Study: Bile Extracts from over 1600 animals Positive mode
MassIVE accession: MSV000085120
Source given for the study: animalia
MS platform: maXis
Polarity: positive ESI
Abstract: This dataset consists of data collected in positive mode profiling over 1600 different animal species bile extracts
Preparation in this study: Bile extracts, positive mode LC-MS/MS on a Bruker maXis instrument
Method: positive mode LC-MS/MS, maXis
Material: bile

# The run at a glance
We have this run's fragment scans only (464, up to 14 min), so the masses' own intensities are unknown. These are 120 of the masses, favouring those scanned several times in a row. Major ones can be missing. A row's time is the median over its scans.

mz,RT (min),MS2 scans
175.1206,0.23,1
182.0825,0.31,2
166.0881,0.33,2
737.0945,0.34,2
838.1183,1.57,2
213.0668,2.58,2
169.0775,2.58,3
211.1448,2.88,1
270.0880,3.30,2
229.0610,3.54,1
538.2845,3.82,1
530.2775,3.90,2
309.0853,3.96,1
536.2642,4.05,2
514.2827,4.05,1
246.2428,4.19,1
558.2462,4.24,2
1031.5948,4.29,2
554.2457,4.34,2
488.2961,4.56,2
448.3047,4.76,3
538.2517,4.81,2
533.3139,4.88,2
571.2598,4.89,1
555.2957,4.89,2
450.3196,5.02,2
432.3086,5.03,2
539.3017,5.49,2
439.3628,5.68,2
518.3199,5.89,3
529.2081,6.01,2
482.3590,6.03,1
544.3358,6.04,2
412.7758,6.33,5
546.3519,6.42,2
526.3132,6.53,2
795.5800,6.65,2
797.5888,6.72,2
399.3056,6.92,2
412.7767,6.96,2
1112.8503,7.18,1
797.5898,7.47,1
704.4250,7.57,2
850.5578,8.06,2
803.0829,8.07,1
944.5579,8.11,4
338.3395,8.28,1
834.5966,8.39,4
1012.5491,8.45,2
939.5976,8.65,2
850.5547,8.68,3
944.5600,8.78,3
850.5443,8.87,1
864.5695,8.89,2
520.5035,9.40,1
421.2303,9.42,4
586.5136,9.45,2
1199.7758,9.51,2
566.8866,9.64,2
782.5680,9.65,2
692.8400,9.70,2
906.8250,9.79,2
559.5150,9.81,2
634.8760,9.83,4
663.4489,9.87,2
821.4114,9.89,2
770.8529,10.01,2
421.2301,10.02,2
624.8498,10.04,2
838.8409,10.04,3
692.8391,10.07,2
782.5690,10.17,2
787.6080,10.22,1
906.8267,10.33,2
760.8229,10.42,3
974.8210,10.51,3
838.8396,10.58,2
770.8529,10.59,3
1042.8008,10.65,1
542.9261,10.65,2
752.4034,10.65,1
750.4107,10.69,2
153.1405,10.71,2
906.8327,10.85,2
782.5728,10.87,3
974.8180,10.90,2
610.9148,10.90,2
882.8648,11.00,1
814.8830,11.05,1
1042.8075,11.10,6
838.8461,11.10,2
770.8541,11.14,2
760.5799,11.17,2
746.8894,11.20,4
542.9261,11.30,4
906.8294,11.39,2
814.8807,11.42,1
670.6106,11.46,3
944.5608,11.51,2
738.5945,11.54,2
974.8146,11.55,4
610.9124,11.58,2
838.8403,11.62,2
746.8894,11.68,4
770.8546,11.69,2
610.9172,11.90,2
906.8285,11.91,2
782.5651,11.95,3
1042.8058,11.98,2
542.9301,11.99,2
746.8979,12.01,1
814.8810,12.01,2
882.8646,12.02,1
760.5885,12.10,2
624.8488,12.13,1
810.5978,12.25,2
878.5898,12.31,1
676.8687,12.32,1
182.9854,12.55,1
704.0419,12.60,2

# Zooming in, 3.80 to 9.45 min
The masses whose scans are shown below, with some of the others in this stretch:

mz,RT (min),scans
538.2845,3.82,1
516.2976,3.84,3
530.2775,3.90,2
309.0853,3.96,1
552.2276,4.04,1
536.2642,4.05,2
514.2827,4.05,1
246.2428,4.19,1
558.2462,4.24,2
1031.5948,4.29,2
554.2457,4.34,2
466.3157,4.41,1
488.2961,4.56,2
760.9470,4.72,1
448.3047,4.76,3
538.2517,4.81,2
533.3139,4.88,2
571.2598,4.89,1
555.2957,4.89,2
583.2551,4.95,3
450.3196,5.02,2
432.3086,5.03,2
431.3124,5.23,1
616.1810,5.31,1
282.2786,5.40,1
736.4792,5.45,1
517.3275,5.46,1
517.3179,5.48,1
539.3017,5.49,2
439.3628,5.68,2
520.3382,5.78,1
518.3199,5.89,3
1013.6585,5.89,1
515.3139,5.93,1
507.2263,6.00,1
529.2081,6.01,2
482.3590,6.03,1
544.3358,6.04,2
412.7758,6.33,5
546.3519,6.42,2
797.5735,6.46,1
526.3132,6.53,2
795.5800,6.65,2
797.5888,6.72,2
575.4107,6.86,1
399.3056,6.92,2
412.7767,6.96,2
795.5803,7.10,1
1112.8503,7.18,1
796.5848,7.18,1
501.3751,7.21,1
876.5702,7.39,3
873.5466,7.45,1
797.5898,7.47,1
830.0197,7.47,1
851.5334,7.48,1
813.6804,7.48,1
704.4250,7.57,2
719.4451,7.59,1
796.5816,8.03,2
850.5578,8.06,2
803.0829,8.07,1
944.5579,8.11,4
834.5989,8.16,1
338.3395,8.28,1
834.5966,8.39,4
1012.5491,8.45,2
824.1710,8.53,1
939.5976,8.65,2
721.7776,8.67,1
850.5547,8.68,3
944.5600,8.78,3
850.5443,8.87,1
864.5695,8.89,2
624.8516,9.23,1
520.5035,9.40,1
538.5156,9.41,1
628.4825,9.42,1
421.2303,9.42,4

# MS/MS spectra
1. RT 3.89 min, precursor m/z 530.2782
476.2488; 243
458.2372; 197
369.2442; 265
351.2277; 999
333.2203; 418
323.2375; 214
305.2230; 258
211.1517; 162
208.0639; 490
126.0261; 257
Ion formula probably C26H44NO8S+. Confidence 0.80. Likely class: Steroids and steroid derivatives.
Peak formulas, by exact mass:
  208.0639 C7H14NO4S+
  211.1517 C13H23S+
  323.2375 C23H31O+
  333.2203 C24H29O+
  458.2372 C26H36NO4S+
  476.2488 C26H38NO5S+ loss of 3 H2O

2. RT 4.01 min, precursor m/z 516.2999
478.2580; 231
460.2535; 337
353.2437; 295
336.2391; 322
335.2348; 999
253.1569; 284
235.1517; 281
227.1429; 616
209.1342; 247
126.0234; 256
[M+H]+ of C26H45NO7S; probably Taurocholic acid, CC(CCC(=O)NCCS(=O)(=O)O)C1CCC2C3C(O)CC4CC(O)CCC4(C)C3CC(O)C12C or a near isomer. Confidence 0.80.
Ranked candidates for C26H45NO7S [M+H]+:
  Taurocholic acid, CC(CCC(=O)NCCS(=O)(=O)O)C1CCC2C3C(O)CC4CC(O)CCC4(C)C3CC(O)C12C: 6%
  CC(CCC(=O)NCCS(=O)(=O)O)C1CCC2C3(O)CCC4CC(O)CCC4(C)C3CC(O)C12C: 6%
  CC(CCC(=O)O)C1CCC2C3C(O)CC4CC(O)CC(S(=O)(=O)CCN)C4(C)C3CC(O)C12C: 6%
  other: 82%
Peak formulas, by exact mass:
  126.0234 C2H8NO3S+
  227.1429 C16H19O+
  235.1517 C15H23S+
  253.1569 C18H21O+
  335.2348 C24H31O+

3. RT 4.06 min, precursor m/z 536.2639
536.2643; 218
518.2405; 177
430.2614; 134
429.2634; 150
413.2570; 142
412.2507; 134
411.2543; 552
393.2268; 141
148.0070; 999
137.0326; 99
Likely formula C26H43NO7S ([M+Na]+, ion C26H43NNaO7S+). Confidence 0.95. Likely class: Steroids and steroid derivatives.
Ranked candidates for C26H43NO7S [M+Na]+:
  7-oxo-taurodeoxycholate, CC(CCC(=O)NCCS(=O)(=O)O)C1CCC2C3C(=O)CC4CC(O)CCC4(C)C3CC(O)C12C: 14%
  other: 86%
Peak formulas, by exact mass:
  148.0070 C4H6NO3S+
  536.2643 C26H43NNaO7S+ precursor

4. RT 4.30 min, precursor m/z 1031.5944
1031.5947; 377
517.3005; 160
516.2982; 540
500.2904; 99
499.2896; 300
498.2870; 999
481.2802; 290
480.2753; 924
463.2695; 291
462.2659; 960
Ion formula C52H91N2O14S2+; adduct and structure open. Confidence 1.00. Likely class: Steroids and steroid derivatives.

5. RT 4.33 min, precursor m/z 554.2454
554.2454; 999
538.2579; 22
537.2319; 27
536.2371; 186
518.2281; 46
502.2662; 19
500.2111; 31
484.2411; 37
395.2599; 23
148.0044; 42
Ion formula probably C29H36N3O8+. A better scan would help confirm this. Confidence 0.73.
Peak formulas, by exact mass:
  395.2599 C26H35O3+ loss of C3HN3O5
  484.2411 C26H34N3O6+ loss of C3H2O2
  518.2281 C29H32N3O6+ loss of 2 H2O
  536.2371 C29H34N3O7+ loss of H2O
  554.2454 C29H36N3O8+ precursor

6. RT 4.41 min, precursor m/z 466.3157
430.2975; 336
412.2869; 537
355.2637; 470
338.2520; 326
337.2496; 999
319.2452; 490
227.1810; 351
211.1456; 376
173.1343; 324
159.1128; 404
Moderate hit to glycohyocholic acid, CC(CCC(=O)NCC(=O)O)C1CCC2C3C(O)C(O)C4CC(O)CCC4(C)C3CCC12C; C26H43NO6 as [M+H]+. The formula is firmer than the structure. Compound class: Lipids and lipid-like molecules > Steroids and steroid derivatives.
Peak formulas, by exact mass:
  173.1343 C13H17+
  227.1810 C17H23+
  319.2452 C24H31+
  355.2637 C24H35O2+
  412.2869 C26H38NO3+ loss of 3 H2O
  430.2975 C26H40NO4+ loss of 2 H2O

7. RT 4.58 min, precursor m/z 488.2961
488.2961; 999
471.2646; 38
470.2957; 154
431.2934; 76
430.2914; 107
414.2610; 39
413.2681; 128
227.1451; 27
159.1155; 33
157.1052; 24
Ion formula probably C26H43NNaO6+.

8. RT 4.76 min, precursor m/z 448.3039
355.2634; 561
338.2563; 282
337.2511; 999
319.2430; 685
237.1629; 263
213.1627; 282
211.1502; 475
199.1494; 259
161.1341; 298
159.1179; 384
Ion formula C26H42NO5+; adduct and structure open. Confidence 1.00. Likely class: Steroids and steroid derivatives.
Peak formulas, by exact mass:
  159.1179 C12H15+
  161.1341 C12H17+
  199.1494 C15H19+
  211.1502 C16H19+
  213.1627 C16H21+
  237.1629 C18H21+
  319.2430 C24H31+
  337.2511 C24H33O+
  355.2634 C24H35O2+ loss of C2H7NO3

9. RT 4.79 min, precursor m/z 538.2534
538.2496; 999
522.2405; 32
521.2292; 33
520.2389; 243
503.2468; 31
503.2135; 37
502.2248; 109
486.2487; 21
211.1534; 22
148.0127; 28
Mass differences fit NH3 to 521.2292.

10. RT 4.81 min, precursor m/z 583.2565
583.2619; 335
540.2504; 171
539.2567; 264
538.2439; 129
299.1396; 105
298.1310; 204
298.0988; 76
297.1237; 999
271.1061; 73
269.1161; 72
Ion formula probably C33H35N4O6+. Confidence 0.69.
Peak formulas, by exact mass:
  297.1237 C17H17N2O3+
  298.0988 C19H12N3O+
  298.1310 C14H20NO6+
  299.1396 C17H19N2O3+
  540.2504 C32H34N3O5+ loss of HNCO
  583.2619 C33H35N4O6+ precursor

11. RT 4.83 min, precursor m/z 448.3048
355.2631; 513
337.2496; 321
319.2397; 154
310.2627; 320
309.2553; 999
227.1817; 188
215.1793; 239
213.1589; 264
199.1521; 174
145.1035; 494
Ion formula C26H42NO5+; adduct and structure open. A better scan would help confirm this. Confidence 0.97.
Peak formulas, by exact mass:
  215.1793 C16H23+
  227.1817 C17H23+
  309.2553 C23H33+ loss of C3H9NO5
  319.2397 C24H31+
  355.2631 C24H35O2+ loss of C2H7NO3

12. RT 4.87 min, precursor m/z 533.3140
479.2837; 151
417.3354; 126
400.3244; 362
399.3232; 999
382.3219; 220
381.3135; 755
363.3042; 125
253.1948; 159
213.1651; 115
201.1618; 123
Ion formula C27H49O8S+; adduct and structure open. A better scan would help confirm this. Some main peaks are unassigned, so the spectrum may be mixed.

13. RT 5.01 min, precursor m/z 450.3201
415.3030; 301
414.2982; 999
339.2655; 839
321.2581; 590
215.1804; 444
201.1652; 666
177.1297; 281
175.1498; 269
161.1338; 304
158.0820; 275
[M+H]+ of C26H43NO5, probably Glycoursodeoxycholic acid, CC(CCC(=O)NCC(=O)O)C1CCC2C3C(O)CC4CC(O)CCC4(C)C3CCC12C. Confidence 0.83. Likely class: Steroids and steroid derivatives.
Ranked candidates for C26H43NO5 [M+H]+:
  Glycoursodeoxycholic acid, CC(CCC(=O)NCC(=O)O)C1CCC2C3C(O)CC4CC(O)CCC4(C)C3CCC12C: 83%
  glycodeoxycholic acid, CC(CCC(=O)NCC(=O)O)C1CCC2C3CCC4CC(O)CCC4(C)C3CC(O)C12C: 3%
  other: 14%
Peak formulas, by exact mass:
  158.0820 C7H12NO3+ (piece *C(C)CCC(=O)NCC(=O)O)
  161.1338 C12H17+
  175.1498 C13H19+
  201.1652 C15H21+
  215.1804 C16H23+
  321.2581 C24H33+
  414.2982 C26H40NO3+ loss of 2 H2O

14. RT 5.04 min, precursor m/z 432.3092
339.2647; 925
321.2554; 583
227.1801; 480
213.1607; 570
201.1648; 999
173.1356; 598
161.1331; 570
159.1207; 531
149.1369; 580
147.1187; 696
Ion formula C26H42NO4+; adduct and structure open. A better scan would help confirm this. Some main peaks are unassigned, so the spectrum may be mixed.

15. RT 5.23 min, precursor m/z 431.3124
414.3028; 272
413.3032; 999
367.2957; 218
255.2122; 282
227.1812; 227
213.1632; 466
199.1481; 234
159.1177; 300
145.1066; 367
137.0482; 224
Ion formula C27H43O4+; adduct and structure open. Confidence 0.94.
Peak formulas, by exact mass:
  159.1177 C12H15+
  199.1481 C15H19+
  213.1632 C16H21+
  227.1812 C17H23+
  255.2122 C19H27+ loss of C8H16O4
  413.3032 C27H41O3+ loss of H2O

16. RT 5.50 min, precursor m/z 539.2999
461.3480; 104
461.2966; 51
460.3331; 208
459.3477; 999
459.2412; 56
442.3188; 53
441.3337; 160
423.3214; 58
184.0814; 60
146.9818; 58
Ion formula probably C27H48NaO7S+. Confidence 0.88. Likely class: Steroids and steroid derivatives.
Peak formulas, by exact mass:
  441.3337 C27H46NaO3+ loss of H2O4S
  459.3477 C27H48NaO4+ loss of SO3
  461.2966 C24H45O6S+ loss of C3H3NaO

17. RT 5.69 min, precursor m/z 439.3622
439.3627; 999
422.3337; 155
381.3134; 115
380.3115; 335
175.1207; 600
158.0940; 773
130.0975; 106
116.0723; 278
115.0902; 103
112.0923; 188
Likely formula C24H46N4O3 ([M+H]+, ion C24H47N4O3+). Confidence 0.99. Likely class: Carboxylic acids and derivatives.
Peak formulas, by exact mass:
  116.0723 C5H10NO2+
  130.0975 C5H12N3O+
  439.3627 C24H47N4O3+ precursor

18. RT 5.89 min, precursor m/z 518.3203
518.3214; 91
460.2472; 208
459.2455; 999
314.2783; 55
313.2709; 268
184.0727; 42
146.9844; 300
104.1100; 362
Lipid LPC 16:0 (C24H50NO7P, [M+Na]+); chains and positions are not fixed. Confidence 0.96.
Peak formulas, by exact mass:
  146.9844 C4H4O4P+
  459.2455 C21H41NaO7P+ loss of C3H9N
  518.3214 C24H50NNaO7P+ precursor

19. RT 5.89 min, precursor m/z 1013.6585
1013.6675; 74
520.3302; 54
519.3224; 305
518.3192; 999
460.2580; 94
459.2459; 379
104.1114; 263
Elutes with scan 18, and the two masses fit one molecule, C24H50NO7P, as [M+Na]+ there and [2M+Na]+ here. The ion is then C48H100N2NaO14P2+.

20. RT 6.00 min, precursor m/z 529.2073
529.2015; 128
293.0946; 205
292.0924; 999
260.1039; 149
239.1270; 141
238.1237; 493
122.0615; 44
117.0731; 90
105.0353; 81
C32H30N2O4, [M+Na]+: Asperphenamate or an isomer (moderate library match). O=C(NC(COC(=O)C(Cc1ccccc1)NC(=O)c1ccccc1)Cc1ccccc1)c1ccccc1. Belongs to Organic acids and derivatives / Carboxylic acids and derivatives.
Peak formulas, by exact mass:
  122.0615 C7H8NO+
  238.1237 C16H16NO+
  260.1039 C16H15NNaO+
  292.0924 C16H15NNaO3+

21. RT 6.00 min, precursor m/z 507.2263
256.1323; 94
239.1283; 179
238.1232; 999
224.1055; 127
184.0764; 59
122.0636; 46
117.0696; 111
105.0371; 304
Elutes with scan 20, and the two masses fit one molecule, C32H30N2O4, as [M+Na]+ there and [M+H]+ here. Level 2: Asperphenamate | C32H30N2O4 | [M+H]+ | c1(C(=O)NC(COC(=O)C(Cc2ccccc2)NC(=O)c2ccccc2)Cc2ccccc2)ccccc1. (Organic acids and derivatives / Carboxylic acids and derivatives).
Peak formulas, by exact mass:
  117.0696 C9H9+
  224.1055 C15H14NO+ (piece *C(Cc1ccccc1)NC(=O)c1ccccc1)
  238.1232 C16H16NO+ (piece *CC(Cc1ccccc1)NC(=O)c1ccccc1)
  256.1323 C16H18NO2+

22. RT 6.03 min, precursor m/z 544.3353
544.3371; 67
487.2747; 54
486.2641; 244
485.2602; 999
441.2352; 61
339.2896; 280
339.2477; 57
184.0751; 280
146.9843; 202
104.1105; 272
Likely formula C26H52NO7P ([M+Na]+, ion C26H52NNaO7P+). Confidence 0.98. Likely class: Glycerophospholipids.
Peak formulas, by exact mass:
  146.9843 C4H4O4P+
  441.2352 C21H39NaO6P+ loss of C5H13NO
  485.2602 C23H43NaO7P+ loss of C3H9N
  544.3371 C26H52NNaO7P+ precursor

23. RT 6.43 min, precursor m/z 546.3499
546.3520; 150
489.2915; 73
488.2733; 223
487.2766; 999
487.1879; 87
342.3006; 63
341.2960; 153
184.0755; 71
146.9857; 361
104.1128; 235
Probably LPC 18:0, C26H54NO7P, as [M+Na]+. A better scan would help confirm this. Confidence 0.83.
Peak formulas, by exact mass:
  146.9857 C4H4O4P+
  184.0755 C12H10NO+
  487.2766 C23H45NaO7P+ loss of C3H9N
  488.2733 C22H44NNaO7P+ loss of C4H10
  489.2915 C23H47NaO7P+ loss of C3H7N
  546.3520 C26H54NNaO7P+ precursor

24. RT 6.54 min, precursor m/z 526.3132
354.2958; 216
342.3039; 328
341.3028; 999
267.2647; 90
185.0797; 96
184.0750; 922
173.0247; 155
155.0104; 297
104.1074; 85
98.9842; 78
A weak lead: LPS 18:0, C24H48NO9P, [M+H]+. Confidence 0.56.
Peak formulas, by exact mass:
  98.9842 H4O4P+
  104.1074 C5H14NO+
  155.0104 C3H8O5P+
  341.3028 C21H41O3+ loss of C3H8NO6P

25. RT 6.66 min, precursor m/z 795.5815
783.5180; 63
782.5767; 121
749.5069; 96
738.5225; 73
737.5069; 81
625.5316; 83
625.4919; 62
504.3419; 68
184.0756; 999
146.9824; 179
A weak lead: PC 33:1;O2, C41H80NO10P, [M+NH4]+. A better scan would help confirm this. Confidence 0.56.
Peak formulas, by exact mass:
  184.0756 C12H10NO+
  737.5069 C37H74N2O10P+ loss of C4H10
  738.5225 C38H77NO10P+ loss of C3H7N

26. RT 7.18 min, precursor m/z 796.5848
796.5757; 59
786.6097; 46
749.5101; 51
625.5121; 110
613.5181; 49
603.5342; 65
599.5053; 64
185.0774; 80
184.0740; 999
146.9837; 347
Likely formula C45H82NO8P ([M+H]+, ion C45H83NO8P+). Confidence 0.78. Likely class: Glycerophospholipids. A better scan would help confirm this.
Peak formulas, by exact mass:
  146.9837 C4H4O4P+
  184.0740 C5H15NO4P+
  599.5053 C39H67O4+ loss of C6H16NO4P
  603.5342 C39H71O4+ loss of C6H12NO4P
  613.5181 C40H69O4+ loss of C5H14NO4P
  625.5121 C34H74O7P+ loss of C11H9NO

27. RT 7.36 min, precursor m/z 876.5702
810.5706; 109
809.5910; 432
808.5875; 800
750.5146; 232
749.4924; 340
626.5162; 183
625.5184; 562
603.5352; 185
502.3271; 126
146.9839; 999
Ion formula probably C47H84NNaO10P+. Another ion of the same compound would help confirm this. Confidence 0.55.
Peak formulas, by exact mass:
  146.9839 C4H4O4P+

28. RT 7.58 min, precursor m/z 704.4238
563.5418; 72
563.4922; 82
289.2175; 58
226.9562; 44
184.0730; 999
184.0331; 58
Formula only (level 4): ion C39H63NO8P+; adduct uncertain.
Peak formulas, by exact mass:
  184.0730 C5H15NO4P+
  289.2175 C19H29O2+

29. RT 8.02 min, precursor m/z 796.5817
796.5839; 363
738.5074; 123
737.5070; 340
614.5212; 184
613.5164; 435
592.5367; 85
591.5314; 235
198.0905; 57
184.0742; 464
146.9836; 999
Ion formula probably C45H83NO8P+.
Peak formulas, by exact mass:
  146.9836 C4H4O4P+
  184.0742 C5H15NO4P+
  737.5070 C42H74O8P+ loss of C3H9N
  796.5839 C45H83NO8P+ precursor

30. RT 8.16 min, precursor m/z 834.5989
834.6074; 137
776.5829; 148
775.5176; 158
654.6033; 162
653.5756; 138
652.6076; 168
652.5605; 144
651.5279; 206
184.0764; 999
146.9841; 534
Probably PC 40:6, C48H84NO8P, as [M+H]+. Confidence 0.82.
Peak formulas, by exact mass:
  146.9841 C4H4O4P+
  184.0764 C12H10NO+
  834.6074 C48H85NO8P+ precursor

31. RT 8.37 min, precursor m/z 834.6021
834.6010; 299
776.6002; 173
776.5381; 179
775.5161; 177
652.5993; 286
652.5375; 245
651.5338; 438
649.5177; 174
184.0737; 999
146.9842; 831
Probably PC 40:6, C48H84NO8P, as [M+H]+. A better scan would help confirm this. Confidence 0.72.
Peak formulas, by exact mass:
  146.9842 C4H4O4P+
  184.0737 C5H15NO4P+
  834.6010 C48H85NO8P+ precursor

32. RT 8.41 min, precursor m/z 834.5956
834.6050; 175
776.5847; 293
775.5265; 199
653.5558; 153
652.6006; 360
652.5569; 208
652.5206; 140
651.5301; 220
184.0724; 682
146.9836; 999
Likely formula C48H84NO8P ([M+H]+, ion C48H85NO8P+). Confidence 0.76. Likely class: Glycerophospholipids.
Peak formulas, by exact mass:
  146.9836 C4H4O4P+
  184.0724 C5H15NO4P+
  653.5558 C43H73O4+ loss of C5H12NO4P
  775.5265 C45H76O8P+ loss of C3H9N
  834.6050 C48H85NO8P+ precursor

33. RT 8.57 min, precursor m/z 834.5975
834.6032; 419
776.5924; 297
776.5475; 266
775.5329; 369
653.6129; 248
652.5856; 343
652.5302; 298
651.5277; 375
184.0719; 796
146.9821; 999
Ion formula probably C48H85NO8P+. Confidence 0.76. Likely class: Glycerophospholipids.
Peak formulas, by exact mass:
  184.0719 C5H15NO4P+
  775.5329 C45H76O8P+ loss of C3H9N
  776.5924 C46H83NO6P+ loss of C2H2O2
  834.6032 C48H85NO8P+ precursor

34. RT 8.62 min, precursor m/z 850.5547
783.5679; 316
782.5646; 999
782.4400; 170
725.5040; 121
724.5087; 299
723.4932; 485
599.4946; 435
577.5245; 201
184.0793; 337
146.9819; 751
Ion formula probably C45H82NNaO10P+. Another ion of the same compound would help confirm this. Confidence 0.57.
Peak formulas, by exact mass:
  146.9819 C2H5NaO4P+
  577.5245 C37H69O4+

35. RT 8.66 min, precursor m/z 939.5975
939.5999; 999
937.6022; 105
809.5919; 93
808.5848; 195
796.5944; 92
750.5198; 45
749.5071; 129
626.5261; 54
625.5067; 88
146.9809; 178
Ion formula probably C51H88O13P+. A better scan would help confirm this.

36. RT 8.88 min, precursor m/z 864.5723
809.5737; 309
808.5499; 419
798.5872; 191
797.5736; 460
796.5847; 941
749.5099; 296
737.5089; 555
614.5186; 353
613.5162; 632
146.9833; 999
Ion formula probably C46H84NNaO10P+. Another ion of the same compound would help confirm this. Confidence 0.57.

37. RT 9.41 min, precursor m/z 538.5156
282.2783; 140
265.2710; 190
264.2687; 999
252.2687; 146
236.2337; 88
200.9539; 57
The fragments point to ceramide: Cer 18:1;O2/16:0, C34H67NO3, [M+H]+.
Peak formulas, by exact mass:
  252.2687 C17H34N+
  264.2687 C18H34N+
  282.2783 C18H36NO+

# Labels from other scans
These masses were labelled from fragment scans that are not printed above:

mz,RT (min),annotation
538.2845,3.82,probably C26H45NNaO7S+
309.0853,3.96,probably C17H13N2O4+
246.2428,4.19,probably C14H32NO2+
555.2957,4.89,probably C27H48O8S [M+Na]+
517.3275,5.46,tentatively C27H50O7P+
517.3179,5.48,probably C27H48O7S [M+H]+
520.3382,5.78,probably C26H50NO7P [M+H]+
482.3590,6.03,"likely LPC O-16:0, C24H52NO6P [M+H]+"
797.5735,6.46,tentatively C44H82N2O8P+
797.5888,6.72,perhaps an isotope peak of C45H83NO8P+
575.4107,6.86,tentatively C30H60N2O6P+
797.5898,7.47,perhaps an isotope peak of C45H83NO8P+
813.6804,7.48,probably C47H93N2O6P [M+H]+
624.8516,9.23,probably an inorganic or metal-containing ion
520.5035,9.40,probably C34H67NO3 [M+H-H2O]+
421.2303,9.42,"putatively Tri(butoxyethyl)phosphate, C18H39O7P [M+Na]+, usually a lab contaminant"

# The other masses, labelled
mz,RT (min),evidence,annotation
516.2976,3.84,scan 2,"likely Taurocholic acid or an isomer, C26H45NO7S [M+H]+"
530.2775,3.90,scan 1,tentatively C26H44NO8S+
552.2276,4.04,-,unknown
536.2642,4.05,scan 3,probably C26H43NO7S [M+Na]+
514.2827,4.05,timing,probably [M+H]+ of the molecule that gives 536.2642 (C26H43NO7S)
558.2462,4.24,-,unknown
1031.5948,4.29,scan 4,C52H91N2O14S2+
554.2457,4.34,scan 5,tentatively C29H36N3O8+
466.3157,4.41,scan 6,"tentatively glycohyocholic acid or an isomer, C26H43NO6 [M+H]+"
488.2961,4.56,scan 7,tentatively C26H43NNaO6+
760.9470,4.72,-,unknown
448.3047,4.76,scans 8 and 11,C26H42NO5+
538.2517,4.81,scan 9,unknown
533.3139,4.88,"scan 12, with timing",probably [M+H]+ of the molecule that gives 555.2957 (C27H48O8S)
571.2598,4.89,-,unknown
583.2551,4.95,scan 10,tentatively C33H35N4O6+
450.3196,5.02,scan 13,"likely Glycoursodeoxycholic acid, C26H43NO5 [M+H]+"
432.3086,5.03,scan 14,probably C26H42NO4+ (the spectrum may be mixed)
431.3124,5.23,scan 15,C27H43O4+
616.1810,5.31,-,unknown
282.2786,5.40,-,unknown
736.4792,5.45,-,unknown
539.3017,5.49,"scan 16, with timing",probably [M+Na]+ of the molecule that gives 517.3179 (C27H48O7S)
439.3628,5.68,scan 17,probably C24H46N4O3 [M+H]+
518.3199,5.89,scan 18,"LPC 16:0, C24H50NO7P [M+Na]+"
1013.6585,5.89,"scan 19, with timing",probably [2M+Na]+ of the molecule that gives 518.3199 (LPC 16:0)
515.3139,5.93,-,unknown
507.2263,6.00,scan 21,"putatively Asperphenamate, C32H30N2O4 [M+H]+"
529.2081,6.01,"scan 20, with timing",probably [M+Na]+ of the molecule that gives 507.2263 (putatively Asperphenamate)
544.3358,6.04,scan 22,probably C26H52NO7P [M+Na]+
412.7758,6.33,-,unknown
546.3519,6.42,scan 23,"likely LPC 18:0, C26H54NO7P [M+Na]+"
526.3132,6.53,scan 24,"tentatively LPS 18:0, C24H48NO9P [M+H]+"
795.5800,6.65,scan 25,"tentatively PC 33:1;O2, C41H80NO10P [M+NH4]+"
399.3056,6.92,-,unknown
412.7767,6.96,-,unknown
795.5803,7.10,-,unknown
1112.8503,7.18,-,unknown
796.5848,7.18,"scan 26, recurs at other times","probably C45H82NO8P [M+H]+ (perhaps background, or a peak's tail)"
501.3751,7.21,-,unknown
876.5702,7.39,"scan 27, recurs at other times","tentatively C47H84NNaO10P+ (perhaps background, or a peak's tail)"
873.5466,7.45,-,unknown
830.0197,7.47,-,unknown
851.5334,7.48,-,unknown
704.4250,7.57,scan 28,C39H63NO8P+
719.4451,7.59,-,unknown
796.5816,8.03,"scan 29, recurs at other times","tentatively C45H83NO8P+ (perhaps background, or a peak's tail)"
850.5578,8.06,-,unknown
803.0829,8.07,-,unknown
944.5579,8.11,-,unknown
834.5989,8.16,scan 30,"likely PC 40:6, C48H84NO8P [M+H]+"
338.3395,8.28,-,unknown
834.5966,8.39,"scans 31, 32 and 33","likely PC 40:6, C48H84NO8P [M+H]+"
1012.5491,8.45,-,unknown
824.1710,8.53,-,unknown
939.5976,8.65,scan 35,tentatively C51H88O13P+
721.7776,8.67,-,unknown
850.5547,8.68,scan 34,tentatively C45H82NNaO10P+
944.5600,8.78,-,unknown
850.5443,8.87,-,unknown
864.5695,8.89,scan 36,tentatively C46H84NNaO10P+
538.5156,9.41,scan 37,"Cer 18:1;O2/16:0, C34H67NO3 [M+H]+"
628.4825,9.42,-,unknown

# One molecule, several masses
- At 4.05 min, 2 masses probably come from one molecule, C26H43NO7S: 536.2642 [M+Na]+ and 514.2827 [M+H]+.
- At 4.89 min, 2 masses probably come from one molecule, C27H48O8S: 555.2957 [M+Na]+ and 533.3139 [M+H]+.
- At 5.48 min, 2 masses probably come from one molecule, C27H48O7S: 517.3179 [M+H]+ and 539.3017 [M+Na]+.
- At 5.89 min, 2 masses probably come from one molecule, LPC 16:0 (C24H50NO7P): 518.3199 [M+Na]+ and 1013.6585 [2M+Na]+.
- At 6.00 min, 2 masses probably come from one molecule, putatively Asperphenamate (C32H30N2O4): 507.2263 [M+H]+ and 529.2081 [M+Na]+.